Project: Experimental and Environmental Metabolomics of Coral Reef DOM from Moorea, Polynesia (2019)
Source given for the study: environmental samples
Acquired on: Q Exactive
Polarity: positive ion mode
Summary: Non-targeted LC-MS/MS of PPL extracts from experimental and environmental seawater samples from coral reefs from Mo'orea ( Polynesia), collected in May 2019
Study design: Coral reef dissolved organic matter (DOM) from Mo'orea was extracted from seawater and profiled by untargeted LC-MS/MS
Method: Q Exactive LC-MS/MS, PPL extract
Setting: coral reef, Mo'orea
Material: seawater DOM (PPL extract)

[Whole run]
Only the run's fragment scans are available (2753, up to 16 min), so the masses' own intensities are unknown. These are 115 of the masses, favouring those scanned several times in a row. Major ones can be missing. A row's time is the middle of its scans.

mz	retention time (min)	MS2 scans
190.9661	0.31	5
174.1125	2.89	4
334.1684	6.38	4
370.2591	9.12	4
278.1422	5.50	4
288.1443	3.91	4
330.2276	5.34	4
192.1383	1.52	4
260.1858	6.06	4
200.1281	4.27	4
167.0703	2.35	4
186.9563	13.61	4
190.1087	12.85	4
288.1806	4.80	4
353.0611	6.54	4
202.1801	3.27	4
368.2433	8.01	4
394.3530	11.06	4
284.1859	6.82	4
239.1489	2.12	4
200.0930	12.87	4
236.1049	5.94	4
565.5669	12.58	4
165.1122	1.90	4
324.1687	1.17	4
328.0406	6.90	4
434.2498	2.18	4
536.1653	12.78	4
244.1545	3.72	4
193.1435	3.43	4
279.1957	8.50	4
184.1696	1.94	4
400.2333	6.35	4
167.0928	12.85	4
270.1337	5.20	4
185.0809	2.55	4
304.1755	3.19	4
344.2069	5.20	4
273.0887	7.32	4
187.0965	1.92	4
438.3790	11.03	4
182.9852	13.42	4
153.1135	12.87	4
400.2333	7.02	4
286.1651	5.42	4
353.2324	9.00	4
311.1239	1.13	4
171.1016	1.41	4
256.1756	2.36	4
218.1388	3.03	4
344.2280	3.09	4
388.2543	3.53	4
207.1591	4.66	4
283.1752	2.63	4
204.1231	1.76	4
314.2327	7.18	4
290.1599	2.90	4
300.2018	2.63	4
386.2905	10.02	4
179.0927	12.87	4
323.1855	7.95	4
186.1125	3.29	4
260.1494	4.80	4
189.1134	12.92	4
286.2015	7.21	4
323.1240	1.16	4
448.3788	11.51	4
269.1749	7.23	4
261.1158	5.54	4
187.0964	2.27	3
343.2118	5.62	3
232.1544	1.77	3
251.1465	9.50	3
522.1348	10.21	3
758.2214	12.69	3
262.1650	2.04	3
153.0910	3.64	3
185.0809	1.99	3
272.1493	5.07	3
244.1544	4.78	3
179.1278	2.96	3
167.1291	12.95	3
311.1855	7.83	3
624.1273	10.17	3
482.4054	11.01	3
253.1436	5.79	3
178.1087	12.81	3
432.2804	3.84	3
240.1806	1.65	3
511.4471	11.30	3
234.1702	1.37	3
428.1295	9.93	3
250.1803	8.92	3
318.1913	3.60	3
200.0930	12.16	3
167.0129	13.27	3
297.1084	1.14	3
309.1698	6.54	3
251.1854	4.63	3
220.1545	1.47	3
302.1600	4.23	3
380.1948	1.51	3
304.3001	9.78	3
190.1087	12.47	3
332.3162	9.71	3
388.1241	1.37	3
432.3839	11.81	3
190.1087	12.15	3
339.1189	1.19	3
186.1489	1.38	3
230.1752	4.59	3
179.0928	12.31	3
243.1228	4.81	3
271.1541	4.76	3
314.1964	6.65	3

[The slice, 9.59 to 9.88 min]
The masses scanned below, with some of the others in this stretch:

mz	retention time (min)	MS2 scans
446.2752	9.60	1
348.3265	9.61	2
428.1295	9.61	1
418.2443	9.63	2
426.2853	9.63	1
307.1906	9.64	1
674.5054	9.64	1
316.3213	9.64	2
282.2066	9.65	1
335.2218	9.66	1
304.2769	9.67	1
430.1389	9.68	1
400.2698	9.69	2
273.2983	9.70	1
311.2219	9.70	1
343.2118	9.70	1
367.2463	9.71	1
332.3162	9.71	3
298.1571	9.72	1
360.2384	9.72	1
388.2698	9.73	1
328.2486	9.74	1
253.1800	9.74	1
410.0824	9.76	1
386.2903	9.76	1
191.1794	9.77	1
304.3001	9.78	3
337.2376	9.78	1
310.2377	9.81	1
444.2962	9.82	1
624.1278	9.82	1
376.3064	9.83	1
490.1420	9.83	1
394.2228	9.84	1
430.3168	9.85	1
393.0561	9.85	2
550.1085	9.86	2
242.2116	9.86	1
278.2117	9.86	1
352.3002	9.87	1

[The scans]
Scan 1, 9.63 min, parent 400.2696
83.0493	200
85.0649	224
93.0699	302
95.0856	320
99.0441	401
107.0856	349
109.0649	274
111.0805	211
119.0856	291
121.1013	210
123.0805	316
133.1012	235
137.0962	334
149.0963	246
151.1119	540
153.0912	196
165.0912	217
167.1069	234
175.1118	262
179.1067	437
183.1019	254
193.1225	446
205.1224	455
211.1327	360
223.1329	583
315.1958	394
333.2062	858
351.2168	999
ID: Composition C21H38NO6+; not identified further.
Peaks:
  83.0493 = C5H7O+
  85.0649 = C5H9O+
  93.0699 = C7H9+
  95.0856 = C7H11+
  99.0441 = C5H7O2+
  107.0856 = C8H11+
  109.0649 = C7H9O+
  111.0805 = C7H11O+
  119.0856 = C9H11+
  137.0962 = C9H13O+
  151.1119 = C10H15O+
  153.0912 = C9H13O2+
  165.0912 = C10H13O2+
  167.1069 = C10H15O2+
  175.1118 = C12H15O+
  179.1067 = C11H15O2+
  183.1019 = C10H15O3+
  193.1225 = C12H17O2+
  205.1224 = C13H17O2+
  211.1327 = C12H19O3+ loss of C9H19NO3
  223.1329 = C13H19O3+ loss of C8H19NO3
  315.1958 = C20H27O3+
  333.2062 = C20H29O4+
  351.2168 = C20H31O5+

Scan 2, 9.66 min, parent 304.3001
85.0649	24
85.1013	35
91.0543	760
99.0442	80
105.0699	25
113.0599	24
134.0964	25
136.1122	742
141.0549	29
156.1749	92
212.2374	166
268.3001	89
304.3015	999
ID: C21H38N+; most likely C21H38N as [M]+. No structure assigned.
Peaks:
  85.1013 = C6H13+
  91.0543 = C7H7+
  136.1122 = C9H14N+ loss of C12H24
  156.1749 = C10H22N+ loss of C11H16
  212.2374 = C14H30N+ loss of C7H8
  304.3015 = C21H38N+ (precursor)

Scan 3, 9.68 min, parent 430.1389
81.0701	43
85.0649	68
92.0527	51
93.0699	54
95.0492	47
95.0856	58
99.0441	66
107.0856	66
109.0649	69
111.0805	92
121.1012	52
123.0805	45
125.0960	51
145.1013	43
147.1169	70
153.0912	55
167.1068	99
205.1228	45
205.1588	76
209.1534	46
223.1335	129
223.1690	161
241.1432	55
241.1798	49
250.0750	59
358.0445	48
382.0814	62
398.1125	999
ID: Mass differences fit CH4O to 398.1125. Fragments with one fitting formula: 167.1068 C10H15O2+, 153.0912 C9H13O2+, 147.1169 C11H15+, 125.0960 C8H13O+, 111.0805 C7H11O+, 109.0649 C7H9O+, 107.0856 C8H11+, 99.0441 C5H7O2+, 95.0856 C7H11+, 93.0699 C7H9+, 85.0649 C5H9O+.

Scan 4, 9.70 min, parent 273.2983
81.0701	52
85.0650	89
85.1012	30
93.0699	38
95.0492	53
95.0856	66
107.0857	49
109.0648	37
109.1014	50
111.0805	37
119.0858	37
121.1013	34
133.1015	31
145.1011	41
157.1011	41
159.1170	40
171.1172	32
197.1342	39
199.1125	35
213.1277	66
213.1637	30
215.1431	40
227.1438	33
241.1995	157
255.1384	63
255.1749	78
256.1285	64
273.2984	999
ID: Best ion formula, uncertain: C17H38NO+. The selected precursor is its M+1 isotope peak.

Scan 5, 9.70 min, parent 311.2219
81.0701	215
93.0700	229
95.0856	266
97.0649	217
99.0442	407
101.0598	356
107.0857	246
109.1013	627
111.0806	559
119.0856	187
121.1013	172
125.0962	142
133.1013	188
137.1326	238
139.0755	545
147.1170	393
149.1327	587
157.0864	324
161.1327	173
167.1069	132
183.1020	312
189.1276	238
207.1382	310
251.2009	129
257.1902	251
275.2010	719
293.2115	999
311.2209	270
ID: Composition C18H31O4+; not identified further.
Peaks:
  81.0701 = C6H9+
  93.0700 = C7H9+
  95.0856 = C7H11+
  97.0649 = C6H9O+
  99.0442 = C5H7O2+
  101.0598 = C5H9O2+
  107.0857 = C8H11+
  109.1013 = C8H13+
  111.0806 = C7H11O+
  119.0856 = C9H11+ loss of C9H20O4
  125.0962 = C8H13O+ loss of C10H18O3
  137.1326 = C10H17+ loss of C8H14O4
  139.0755 = C8H11O2+ loss of C10H20O2
  147.1170 = C11H15+ loss of C7H16O4
  149.1327 = C11H17+ loss of C7H14O4
  157.0864 = C8H13O3+ loss of C10H18O
  161.1327 = C12H17+ loss of C6H14O4
  167.1069 = C10H15O2+ loss of C8H16O2
  183.1020 = C10H15O3+ loss of C8H16O
  207.1382 = C13H19O2+ loss of C5H12O2
  251.2009 = C16H27O2+ loss of C2H4O2
  257.1902 = C18H25O+ loss of 3 H2O
  275.2010 = C18H27O2+ loss of 2 H2O
  293.2115 = C18H29O3+ loss of H2O
  311.2209 = C18H31O4+ (precursor)

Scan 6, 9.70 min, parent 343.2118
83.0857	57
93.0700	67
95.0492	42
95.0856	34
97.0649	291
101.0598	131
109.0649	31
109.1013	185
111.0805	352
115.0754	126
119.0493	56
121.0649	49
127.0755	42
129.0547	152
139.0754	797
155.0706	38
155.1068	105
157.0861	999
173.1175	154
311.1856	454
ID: C18H31O6+; most likely C18H30O6 as [M+H]+. No structure assigned.
Peaks:
  83.0857 = C6H11+
  93.0700 = C7H9+
  95.0492 = C6H7O+
  97.0649 = C6H9O+
  101.0598 = C5H9O2+
  109.1013 = C8H13+
  111.0805 = C7H11O+
  115.0754 = C6H11O2+
  119.0493 = C8H7O+
  121.0649 = C8H9O+
  127.0755 = C7H11O2+
  129.0547 = C6H9O3+
  139.0754 = C8H11O2+
  155.1068 = C9H15O2+ loss of C9H16O4
  157.0861 = C8H13O3+ loss of C10H18O3
  173.1175 = C9H17O3+ loss of C9H14O3
  311.1856 = C17H27O5+ loss of CH4O

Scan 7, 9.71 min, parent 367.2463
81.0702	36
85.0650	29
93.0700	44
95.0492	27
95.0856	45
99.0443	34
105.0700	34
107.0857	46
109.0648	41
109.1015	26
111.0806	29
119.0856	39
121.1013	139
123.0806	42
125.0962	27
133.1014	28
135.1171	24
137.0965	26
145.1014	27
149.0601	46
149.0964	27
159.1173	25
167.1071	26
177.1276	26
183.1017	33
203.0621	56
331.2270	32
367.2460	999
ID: C19H36NaO5+; most likely C19H36O5 as [M+Na]+. No structure assigned. This ion alone may not settle the call.
Peaks:
  81.0702 = C6H9+
  85.0650 = C5H9O+
  93.0700 = C7H9+
  95.0492 = C6H7O+
  95.0856 = C7H11+
  99.0443 = C5H7O2+
  105.0700 = C8H9+
  107.0857 = C8H11+
  109.0648 = C7H9O+
  109.1015 = C8H13+
  111.0806 = C7H11O+
  119.0856 = C9H11+
  125.0962 = C8H13O+
  135.1171 = C10H15+
  137.0965 = C9H13O+
  145.1014 = C11H13+
  149.0601 = C9H9O2+
  159.1173 = C12H15+
  167.1071 = C10H15O2+
  177.1276 = C12H17O+
  183.1017 = C10H15O3+
  367.2460 = C19H36NaO5+ (precursor)

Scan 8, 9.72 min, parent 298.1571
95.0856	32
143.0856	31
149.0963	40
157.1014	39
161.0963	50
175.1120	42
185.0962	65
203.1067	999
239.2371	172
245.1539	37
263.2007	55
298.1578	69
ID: Candidate ion formulas, none certain: C16H25ClNO2+, score 0.25.

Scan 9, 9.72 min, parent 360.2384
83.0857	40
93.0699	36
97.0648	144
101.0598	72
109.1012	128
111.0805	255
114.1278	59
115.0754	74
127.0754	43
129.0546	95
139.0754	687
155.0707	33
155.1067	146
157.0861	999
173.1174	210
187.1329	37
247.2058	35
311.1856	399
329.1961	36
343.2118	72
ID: Appears at about the same time as scan 6, and the two masses fit one molecule, C18H30O6, as [M+H]+ there and [M+NH4]+ here. So this ion is probably C18H34NO6+.
Peaks:
  83.0857 = C6H11+
  97.0648 = C6H9O+
  101.0598 = C5H9O2+
  109.1012 = C8H13+
  111.0805 = C7H11O+
  115.0754 = C6H11O2+
  127.0754 = C7H11O2+
  129.0546 = C6H9O3+
  139.0754 = C8H11O2+
  155.1067 = C9H15O2+
  157.0861 = C8H13O3+
  173.1174 = C9H17O3+ loss of C9H17NO3
  311.1856 = C17H27O5+
  343.2118 = C18H31O6+ loss of NH3

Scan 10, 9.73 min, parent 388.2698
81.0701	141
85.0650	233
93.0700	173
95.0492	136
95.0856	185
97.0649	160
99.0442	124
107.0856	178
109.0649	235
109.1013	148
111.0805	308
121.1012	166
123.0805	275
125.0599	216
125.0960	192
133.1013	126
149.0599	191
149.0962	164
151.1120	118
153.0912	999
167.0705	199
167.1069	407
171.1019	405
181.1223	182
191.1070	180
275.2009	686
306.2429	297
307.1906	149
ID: Composition C20H38NO6+; not identified further.
Peaks:
  81.0701 = C6H9+
  85.0650 = C5H9O+
  93.0700 = C7H9+
  95.0492 = C6H7O+
  95.0856 = C7H11+
  97.0649 = C6H9O+
  99.0442 = C5H7O2+
  107.0856 = C8H11+
  109.0649 = C7H9O+
  109.1013 = C8H13+
  111.0805 = C7H11O+
  125.0599 = C7H9O2+
  125.0960 = C8H13O+
  149.0599 = C9H9O2+
  151.1120 = C10H15O+
  153.0912 = C9H13O2+
  167.0705 = C9H11O3+
  167.1069 = C10H15O2+
  171.1019 = C9H15O3+
  181.1223 = C11H17O2+
  191.1070 = C12H15O2+
  275.2009 = C18H27O2+
  306.2429 = C19H32NO2+
  307.1906 = C18H27O4+

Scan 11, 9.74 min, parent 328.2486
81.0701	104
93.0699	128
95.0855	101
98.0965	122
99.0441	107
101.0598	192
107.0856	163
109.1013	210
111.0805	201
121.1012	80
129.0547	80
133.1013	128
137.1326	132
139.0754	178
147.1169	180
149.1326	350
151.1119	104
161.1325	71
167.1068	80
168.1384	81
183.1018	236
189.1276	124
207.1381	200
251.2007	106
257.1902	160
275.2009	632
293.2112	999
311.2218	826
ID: Composition C18H34NO4+; not identified further.
Peaks:
  81.0701 = C6H9+
  93.0699 = C7H9+
  95.0855 = C7H11+
  99.0441 = C5H7O2+
  101.0598 = C5H9O2+
  107.0856 = C8H11+
  109.1013 = C8H13+
  111.0805 = C7H11O+
  129.0547 = C6H9O3+ loss of C12H25NO
  137.1326 = C10H17+ loss of C8H17NO4
  139.0754 = C8H11O2+ loss of C10H23NO2
  147.1169 = C11H15+
  149.1326 = C11H17+ loss of C7H17NO4
  151.1119 = C10H15O+ loss of C8H19NO3
  161.1325 = C12H17+
  167.1068 = C10H15O2+ loss of C8H19NO2
  168.1384 = C10H18NO+ loss of C8H16O3
  183.1018 = C10H15O3+ loss of C8H19NO
  251.2007 = C16H27O2+ loss of C2H7NO2
  257.1902 = C18H25O+
  275.2009 = C18H27O2+ loss of 2 H2O + NH3
  293.2112 = C18H29O3+ loss of H2O + NH3
  311.2218 = C18H31O4+ loss of NH3

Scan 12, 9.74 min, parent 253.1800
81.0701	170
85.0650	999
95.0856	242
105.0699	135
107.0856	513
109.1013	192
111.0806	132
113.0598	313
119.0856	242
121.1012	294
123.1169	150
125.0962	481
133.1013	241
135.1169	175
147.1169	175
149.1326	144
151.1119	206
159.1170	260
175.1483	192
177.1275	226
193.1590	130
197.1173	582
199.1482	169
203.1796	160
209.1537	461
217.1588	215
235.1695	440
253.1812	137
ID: C15H25O3+; most likely C15H24O3 as [M+H]+. No structure assigned.
Peaks:
  81.0701 = C6H9+ loss of C9H16O3
  85.0650 = C5H9O+ loss of C10H16O2
  95.0856 = C7H11+ loss of C8H14O3
  105.0699 = C8H9+ loss of C7H16O3
  107.0856 = C8H11+ loss of C7H14O3
  109.1013 = C8H13+ loss of C7H12O3
  111.0806 = C7H11O+ loss of C8H14O2
  113.0598 = C6H9O2+ loss of C9H16O
  119.0856 = C9H11+ loss of C6H14O3
  123.1169 = C9H15+ loss of C6H10O3
  125.0962 = C8H13O+ loss of C7H12O2
  135.1169 = C10H15+ loss of C5H10O3
  147.1169 = C11H15+ loss of C4H10O3
  149.1326 = C11H17+ loss of C4H8O3
  151.1119 = C10H15O+ loss of C5H10O2
  159.1170 = C12H15+
  175.1483 = C13H19+ loss of C2H6O3
  177.1275 = C12H17O+ loss of C3H8O2
  193.1590 = C13H21O+ loss of C2H4O2
  197.1173 = C11H17O3+ loss of C4H8
  199.1482 = C15H19+ loss of 3 H2O
  209.1537 = C13H21O2+ loss of C2H4O
  217.1588 = C15H21O+ loss of 2 H2O
  235.1695 = C15H23O2+ loss of H2O
  253.1812 = C15H25O3+ (precursor)

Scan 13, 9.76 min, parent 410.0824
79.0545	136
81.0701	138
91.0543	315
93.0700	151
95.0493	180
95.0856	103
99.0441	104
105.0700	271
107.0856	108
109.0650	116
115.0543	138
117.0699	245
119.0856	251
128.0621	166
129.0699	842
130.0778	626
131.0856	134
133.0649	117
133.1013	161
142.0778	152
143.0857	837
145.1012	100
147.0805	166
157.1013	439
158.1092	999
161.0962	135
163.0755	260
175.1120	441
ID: Fragments with one fitting formula: 157.1013 C12H13+, 145.1012 C11H13+, 143.0857 C11H11+, 131.0856 C10H11+, 129.0699 C10H9+, 119.0856 C9H11+, 117.0699 C9H9+, 115.0543 C9H7+, 109.0650 C7H9O+, 107.0856 C8H11+, 105.0700 C8H9+, 99.0441 C5H7O2+, 95.0856 C7H11+, 95.0493 C6H7O+, 93.0700 C7H9+, 91.0543 C7H7+, 81.0701 C6H9+, 79.0545 C6H7+. Often a marker: 91.0543 (benzyl or tropylium); isomers are possible. Candidate ion formulas, none certain: C19H21ClNO5S+, score 0.12; C12H22NNaO11P+, score 0.11.

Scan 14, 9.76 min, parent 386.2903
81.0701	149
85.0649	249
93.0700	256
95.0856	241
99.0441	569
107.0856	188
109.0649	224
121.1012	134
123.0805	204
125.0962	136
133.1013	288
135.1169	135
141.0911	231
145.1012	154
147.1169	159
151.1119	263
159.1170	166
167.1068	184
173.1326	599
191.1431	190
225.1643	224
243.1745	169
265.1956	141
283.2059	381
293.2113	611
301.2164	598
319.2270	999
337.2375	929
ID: C21H40NO5+; most likely C21H36O5 as [M+NH4]+. No structure assigned.
Peaks:
  81.0701 = C6H9+
  85.0649 = C5H9O+
  93.0700 = C7H9+
  95.0856 = C7H11+
  99.0441 = C5H7O2+
  107.0856 = C8H11+
  109.0649 = C7H9O+
  125.0962 = C8H13O+
  135.1169 = C10H15+
  141.0911 = C8H13O2+
  145.1012 = C11H13+
  147.1169 = C11H15+
  151.1119 = C10H15O+
  159.1170 = C12H15+
  167.1068 = C10H15O2+
  173.1326 = C13H17+
  191.1431 = C13H19O+
  283.2059 = C20H27O+
  293.2113 = C18H29O3+
  301.2164 = C20H29O2+
  319.2270 = C20H31O3+
  337.2375 = C20H33O4+

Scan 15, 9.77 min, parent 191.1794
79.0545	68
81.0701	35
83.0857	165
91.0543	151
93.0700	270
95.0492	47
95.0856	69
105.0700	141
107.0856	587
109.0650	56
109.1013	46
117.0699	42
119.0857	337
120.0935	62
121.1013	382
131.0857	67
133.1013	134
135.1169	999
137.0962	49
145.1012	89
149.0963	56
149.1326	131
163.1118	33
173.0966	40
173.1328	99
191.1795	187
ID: Composition C14H23+; not identified further.
Peaks:
  79.0545 = C6H7+ loss of C8H16
  83.0857 = C6H11+ loss of C8H12
  91.0543 = C7H7+ loss of C7H16
  93.0700 = C7H9+ loss of C7H14
  95.0856 = C7H11+ loss of C7H12
  105.0700 = C8H9+ loss of C6H14
  107.0856 = C8H11+ loss of C6H12
  109.1013 = C8H13+ loss of C6H10
  119.0857 = C9H11+ loss of C5H12
  135.1169 = C10H15+ loss of C4H8
  149.1326 = C11H17+ loss of C3H6
  191.1795 = C14H23+ (precursor)

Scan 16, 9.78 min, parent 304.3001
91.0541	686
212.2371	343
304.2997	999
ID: Benzododecinium, CCCCCCCCCCCC[N+](C)(C)Cc1ccccc1 or a close isomer (C21H38N, [M]+). Class: Benzene and substituted derivatives.
Peaks:
  91.0541 = C7H7+
  212.2371 = C14H30N+ loss of C7H8
  304.2997 = C21H38N+ (precursor)

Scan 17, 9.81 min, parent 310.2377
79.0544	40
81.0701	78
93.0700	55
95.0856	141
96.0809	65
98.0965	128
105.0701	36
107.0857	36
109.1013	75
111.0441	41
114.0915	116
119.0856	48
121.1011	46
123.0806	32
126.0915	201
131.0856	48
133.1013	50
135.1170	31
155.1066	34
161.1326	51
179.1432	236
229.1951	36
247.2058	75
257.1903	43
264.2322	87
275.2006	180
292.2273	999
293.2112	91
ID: Composition C18H32NO3+; not identified further.
Peaks:
  81.0701 = C6H9+
  93.0700 = C7H9+
  95.0856 = C7H11+
  96.0809 = C6H10N+
  98.0965 = C6H12N+
  109.1013 = C8H13+
  111.0441 = C6H7O2+ loss of C12H25NO
  114.0915 = C6H12NO+ loss of C12H20O2
  119.0856 = C9H11+ loss of C9H21NO3
  126.0915 = C7H12NO+ loss of C11H20O2
  131.0856 = C10H11+
  161.1326 = C12H17+ loss of C6H15NO3
  179.1432 = C12H19O+ loss of C6H13NO2
  247.2058 = C17H27O+ loss of CH5NO2
  257.1903 = C18H25O+ loss of 2 H2O + NH3
  264.2322 = C17H30NO+ loss of CH2O2
  275.2006 = C18H27O2+ loss of H2O + NH3
  292.2273 = C18H30NO2+ loss of H2O
  293.2112 = C18H29O3+ loss of NH3

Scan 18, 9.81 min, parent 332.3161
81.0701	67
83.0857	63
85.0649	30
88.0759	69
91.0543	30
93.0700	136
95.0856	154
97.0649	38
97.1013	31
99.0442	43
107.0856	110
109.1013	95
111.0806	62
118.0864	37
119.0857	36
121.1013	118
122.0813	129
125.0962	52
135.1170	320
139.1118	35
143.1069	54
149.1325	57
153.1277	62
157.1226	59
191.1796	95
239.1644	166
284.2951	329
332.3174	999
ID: Best ion formula, uncertain: C19H42NO3+. This scan alone may not settle the call.
Peaks:
  81.0701 = C6H9+
  83.0857 = C6H11+
  85.0649 = C5H9O+
  88.0759 = C4H10NO+
  91.0543 = C7H7+
  93.0700 = C7H9+
  95.0856 = C7H11+
  97.0649 = C6H9O+
  97.1013 = C7H13+
  99.0442 = C5H7O2+
  107.0856 = C8H11+
  109.1013 = C8H13+
  111.0806 = C7H11O+
  118.0864 = C5H12NO2+
  119.0857 = C9H11+
  122.0813 = C4H12NO3+
  125.0962 = C8H13O+
  135.1170 = C10H15+
  139.1118 = C9H15O+
  143.1069 = C8H15O2+
  149.1325 = C11H17+
  153.1277 = C10H17O+
  157.1226 = C9H17O2+
  284.2951 = C18H38NO+ loss of CH4O2
  332.3174 = C19H42NO3+ (precursor)

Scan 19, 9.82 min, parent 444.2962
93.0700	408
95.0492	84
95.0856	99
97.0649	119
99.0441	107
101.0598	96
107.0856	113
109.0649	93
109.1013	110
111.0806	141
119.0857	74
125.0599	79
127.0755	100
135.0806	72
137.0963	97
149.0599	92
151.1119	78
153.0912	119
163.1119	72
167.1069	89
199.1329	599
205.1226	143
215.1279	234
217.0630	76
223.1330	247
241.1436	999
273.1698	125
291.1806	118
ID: C23H42NO7+; most likely C23H38O7 as [M+NH4]+. No structure assigned.
Peaks:
  93.0700 = C7H9+
  95.0492 = C6H7O+
  95.0856 = C7H11+
  97.0649 = C6H9O+
  99.0441 = C5H7O2+
  101.0598 = C5H9O2+
  107.0856 = C8H11+
  109.0649 = C7H9O+
  109.1013 = C8H13+
  111.0806 = C7H11O+
  119.0857 = C9H11+
  125.0599 = C7H9O2+
  127.0755 = C7H11O2+
  137.0963 = C9H13O+
  149.0599 = C9H9O2+
  151.1119 = C10H15O+
  153.0912 = C9H13O2+
  163.1119 = C11H15O+
  167.1069 = C10H15O2+
  199.1329 = C11H19O3+
  205.1226 = C13H17O2+
  215.1279 = C11H19O4+
  223.1330 = C13H19O3+
  241.1436 = C13H21O4+
  273.1698 = C14H25O5+ loss of C9H17NO2
  291.1806 = C14H27O6+ loss of C9H15NO

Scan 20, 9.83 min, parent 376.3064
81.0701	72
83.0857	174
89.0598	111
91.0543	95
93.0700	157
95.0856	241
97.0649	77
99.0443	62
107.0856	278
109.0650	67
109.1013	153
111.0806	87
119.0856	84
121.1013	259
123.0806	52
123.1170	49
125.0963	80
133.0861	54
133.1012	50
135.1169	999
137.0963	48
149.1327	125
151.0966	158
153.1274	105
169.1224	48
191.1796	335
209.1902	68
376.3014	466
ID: C20H42NO5+; most likely C20H38O5 as [M+NH4]+. No structure assigned.
Peaks:
  81.0701 = C6H9+
  83.0857 = C6H11+
  91.0543 = C7H7+
  93.0700 = C7H9+
  95.0856 = C7H11+
  97.0649 = C6H9O+
  99.0443 = C5H7O2+
  107.0856 = C8H11+
  109.0650 = C7H9O+
  109.1013 = C8H13+
  111.0806 = C7H11O+
  119.0856 = C9H11+
  123.1170 = C9H15+
  125.0963 = C8H13O+
  135.1169 = C10H15+
  137.0963 = C9H13O+
  149.1327 = C11H17+
  151.0966 = C6H15O4+
  153.1274 = C10H17O+
  169.1224 = C10H17O2+
  191.1796 = C14H23+

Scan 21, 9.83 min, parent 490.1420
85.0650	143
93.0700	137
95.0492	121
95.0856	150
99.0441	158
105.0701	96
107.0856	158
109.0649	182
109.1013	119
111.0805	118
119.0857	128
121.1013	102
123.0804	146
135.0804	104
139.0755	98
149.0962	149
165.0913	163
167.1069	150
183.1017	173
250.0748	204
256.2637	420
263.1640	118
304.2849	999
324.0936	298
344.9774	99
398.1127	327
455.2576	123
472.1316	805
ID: Mass differences fit H2O to 472.1316. Fragments with one fitting formula: 167.1069 C10H15O2+, 165.0913 C10H13O2+, 139.0755 C8H11O2+, 119.0857 C9H11+, 111.0805 C7H11O+, 109.1013 C8H13+, 109.0649 C7H9O+, 107.0856 C8H11+, 105.0701 C8H9+, 99.0441 C5H7O2+, 95.0856 C7H11+, 95.0492 C6H7O+, 93.0700 C7H9+, 85.0650 C5H9O+.

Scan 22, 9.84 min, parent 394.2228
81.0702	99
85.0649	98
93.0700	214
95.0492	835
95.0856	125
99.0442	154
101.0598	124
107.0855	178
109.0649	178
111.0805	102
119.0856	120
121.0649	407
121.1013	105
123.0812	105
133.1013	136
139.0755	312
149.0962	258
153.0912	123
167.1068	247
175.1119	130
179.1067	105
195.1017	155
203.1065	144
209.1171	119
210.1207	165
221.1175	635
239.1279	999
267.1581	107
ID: C21H32NO6+; most likely C21H28O6 as [M+NH4]+. No structure assigned.
Peaks:
  81.0702 = C6H9+
  85.0649 = C5H9O+
  93.0700 = C7H9+
  95.0492 = C6H7O+
  95.0856 = C7H11+
  99.0442 = C5H7O2+
  101.0598 = C5H9O2+
  107.0855 = C8H11+
  109.0649 = C7H9O+
  111.0805 = C7H11O+
  119.0856 = C9H11+
  121.0649 = C8H9O+
  139.0755 = C8H11O2+
  153.0912 = C9H13O2+
  167.1068 = C10H15O2+
  175.1119 = C12H15O+
  179.1067 = C11H15O2+
  195.1017 = C11H15O3+ loss of C10H17NO3
  203.1065 = C13H15O2+ loss of C8H17NO4
  209.1171 = C12H17O3+ loss of C9H15NO3
  221.1175 = C13H17O3+ loss of C8H15NO3
  239.1279 = C13H19O4+ loss of C8H13NO2

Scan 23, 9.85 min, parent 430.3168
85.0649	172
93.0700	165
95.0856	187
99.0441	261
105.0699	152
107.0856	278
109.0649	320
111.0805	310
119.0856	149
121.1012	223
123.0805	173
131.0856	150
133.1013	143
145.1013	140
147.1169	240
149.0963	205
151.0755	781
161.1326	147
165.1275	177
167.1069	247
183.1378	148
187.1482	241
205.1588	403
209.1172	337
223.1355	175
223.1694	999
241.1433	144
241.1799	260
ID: Best ion formula, uncertain: C23H44NO6+. This ion alone may not settle the call.
Peaks:
  85.0649 = C5H9O+
  93.0700 = C7H9+
  95.0856 = C7H11+
  99.0441 = C5H7O2+
  105.0699 = C8H9+
  107.0856 = C8H11+
  109.0649 = C7H9O+
  111.0805 = C7H11O+
  119.0856 = C9H11+
  131.0856 = C10H11+
  145.1013 = C11H13+
  147.1169 = C11H15+
  151.0755 = C9H11O2+
  161.1326 = C12H17+
  165.1275 = C11H17O+
  167.1069 = C10H15O2+
  183.1378 = C11H19O2+
  187.1482 = C14H19+
  205.1588 = C14H21O+
  209.1172 = C12H17O3+
  223.1355 = C16H17N+•
  223.1694 = C14H23O2+
  241.1433 = C13H21O4+ loss of C10H23NO2
  241.1799 = C14H25O3+ loss of C9H19NO3

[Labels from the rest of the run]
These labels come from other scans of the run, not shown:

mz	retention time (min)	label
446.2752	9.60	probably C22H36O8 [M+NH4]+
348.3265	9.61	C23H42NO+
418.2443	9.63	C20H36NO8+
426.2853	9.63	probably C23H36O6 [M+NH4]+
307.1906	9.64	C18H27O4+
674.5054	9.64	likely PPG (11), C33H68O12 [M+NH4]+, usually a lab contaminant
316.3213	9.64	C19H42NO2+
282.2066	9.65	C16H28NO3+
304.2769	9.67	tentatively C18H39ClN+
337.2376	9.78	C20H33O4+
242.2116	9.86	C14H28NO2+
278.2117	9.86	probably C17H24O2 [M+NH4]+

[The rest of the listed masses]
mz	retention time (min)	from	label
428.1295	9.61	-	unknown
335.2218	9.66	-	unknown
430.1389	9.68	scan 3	unknown
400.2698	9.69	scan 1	C21H38NO6+
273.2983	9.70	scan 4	perhaps an isotope peak of C17H38NO+
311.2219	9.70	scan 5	C18H31O4+
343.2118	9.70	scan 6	probably C18H30O6 [M+H]+
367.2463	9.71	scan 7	probably C19H36O5 [M+Na]+
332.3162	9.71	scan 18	tentatively C19H42NO3+
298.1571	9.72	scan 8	unknown
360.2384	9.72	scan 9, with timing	probably [M+NH4]+ of the molecule that gives 343.2118 (C18H30O6)
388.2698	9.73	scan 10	C20H38NO6+
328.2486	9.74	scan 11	C18H34NO4+
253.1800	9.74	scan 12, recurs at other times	probably C15H24O3 [M+H]+ (perhaps background, or a peak's tail)
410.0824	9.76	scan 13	unknown
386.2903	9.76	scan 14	probably C21H36O5 [M+NH4]+
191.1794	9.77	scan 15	C14H23+
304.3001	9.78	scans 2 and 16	Benzododecinium or an isomer, C21H38N [M]+, usually a lab contaminant
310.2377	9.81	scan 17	C18H32NO3+
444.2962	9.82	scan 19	probably C23H38O7 [M+NH4]+
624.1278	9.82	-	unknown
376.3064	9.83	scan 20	probably C20H38O5 [M+NH4]+
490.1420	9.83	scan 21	unknown
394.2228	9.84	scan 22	probably C21H28O6 [M+NH4]+
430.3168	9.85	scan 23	tentatively C23H44NO6+
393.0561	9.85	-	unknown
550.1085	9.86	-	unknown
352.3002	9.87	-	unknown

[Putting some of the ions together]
- At 9.70 min, 2 masses probably come from one molecule, C18H30O6: 343.2118 [M+H]+ and 360.2384 [M+NH4]+.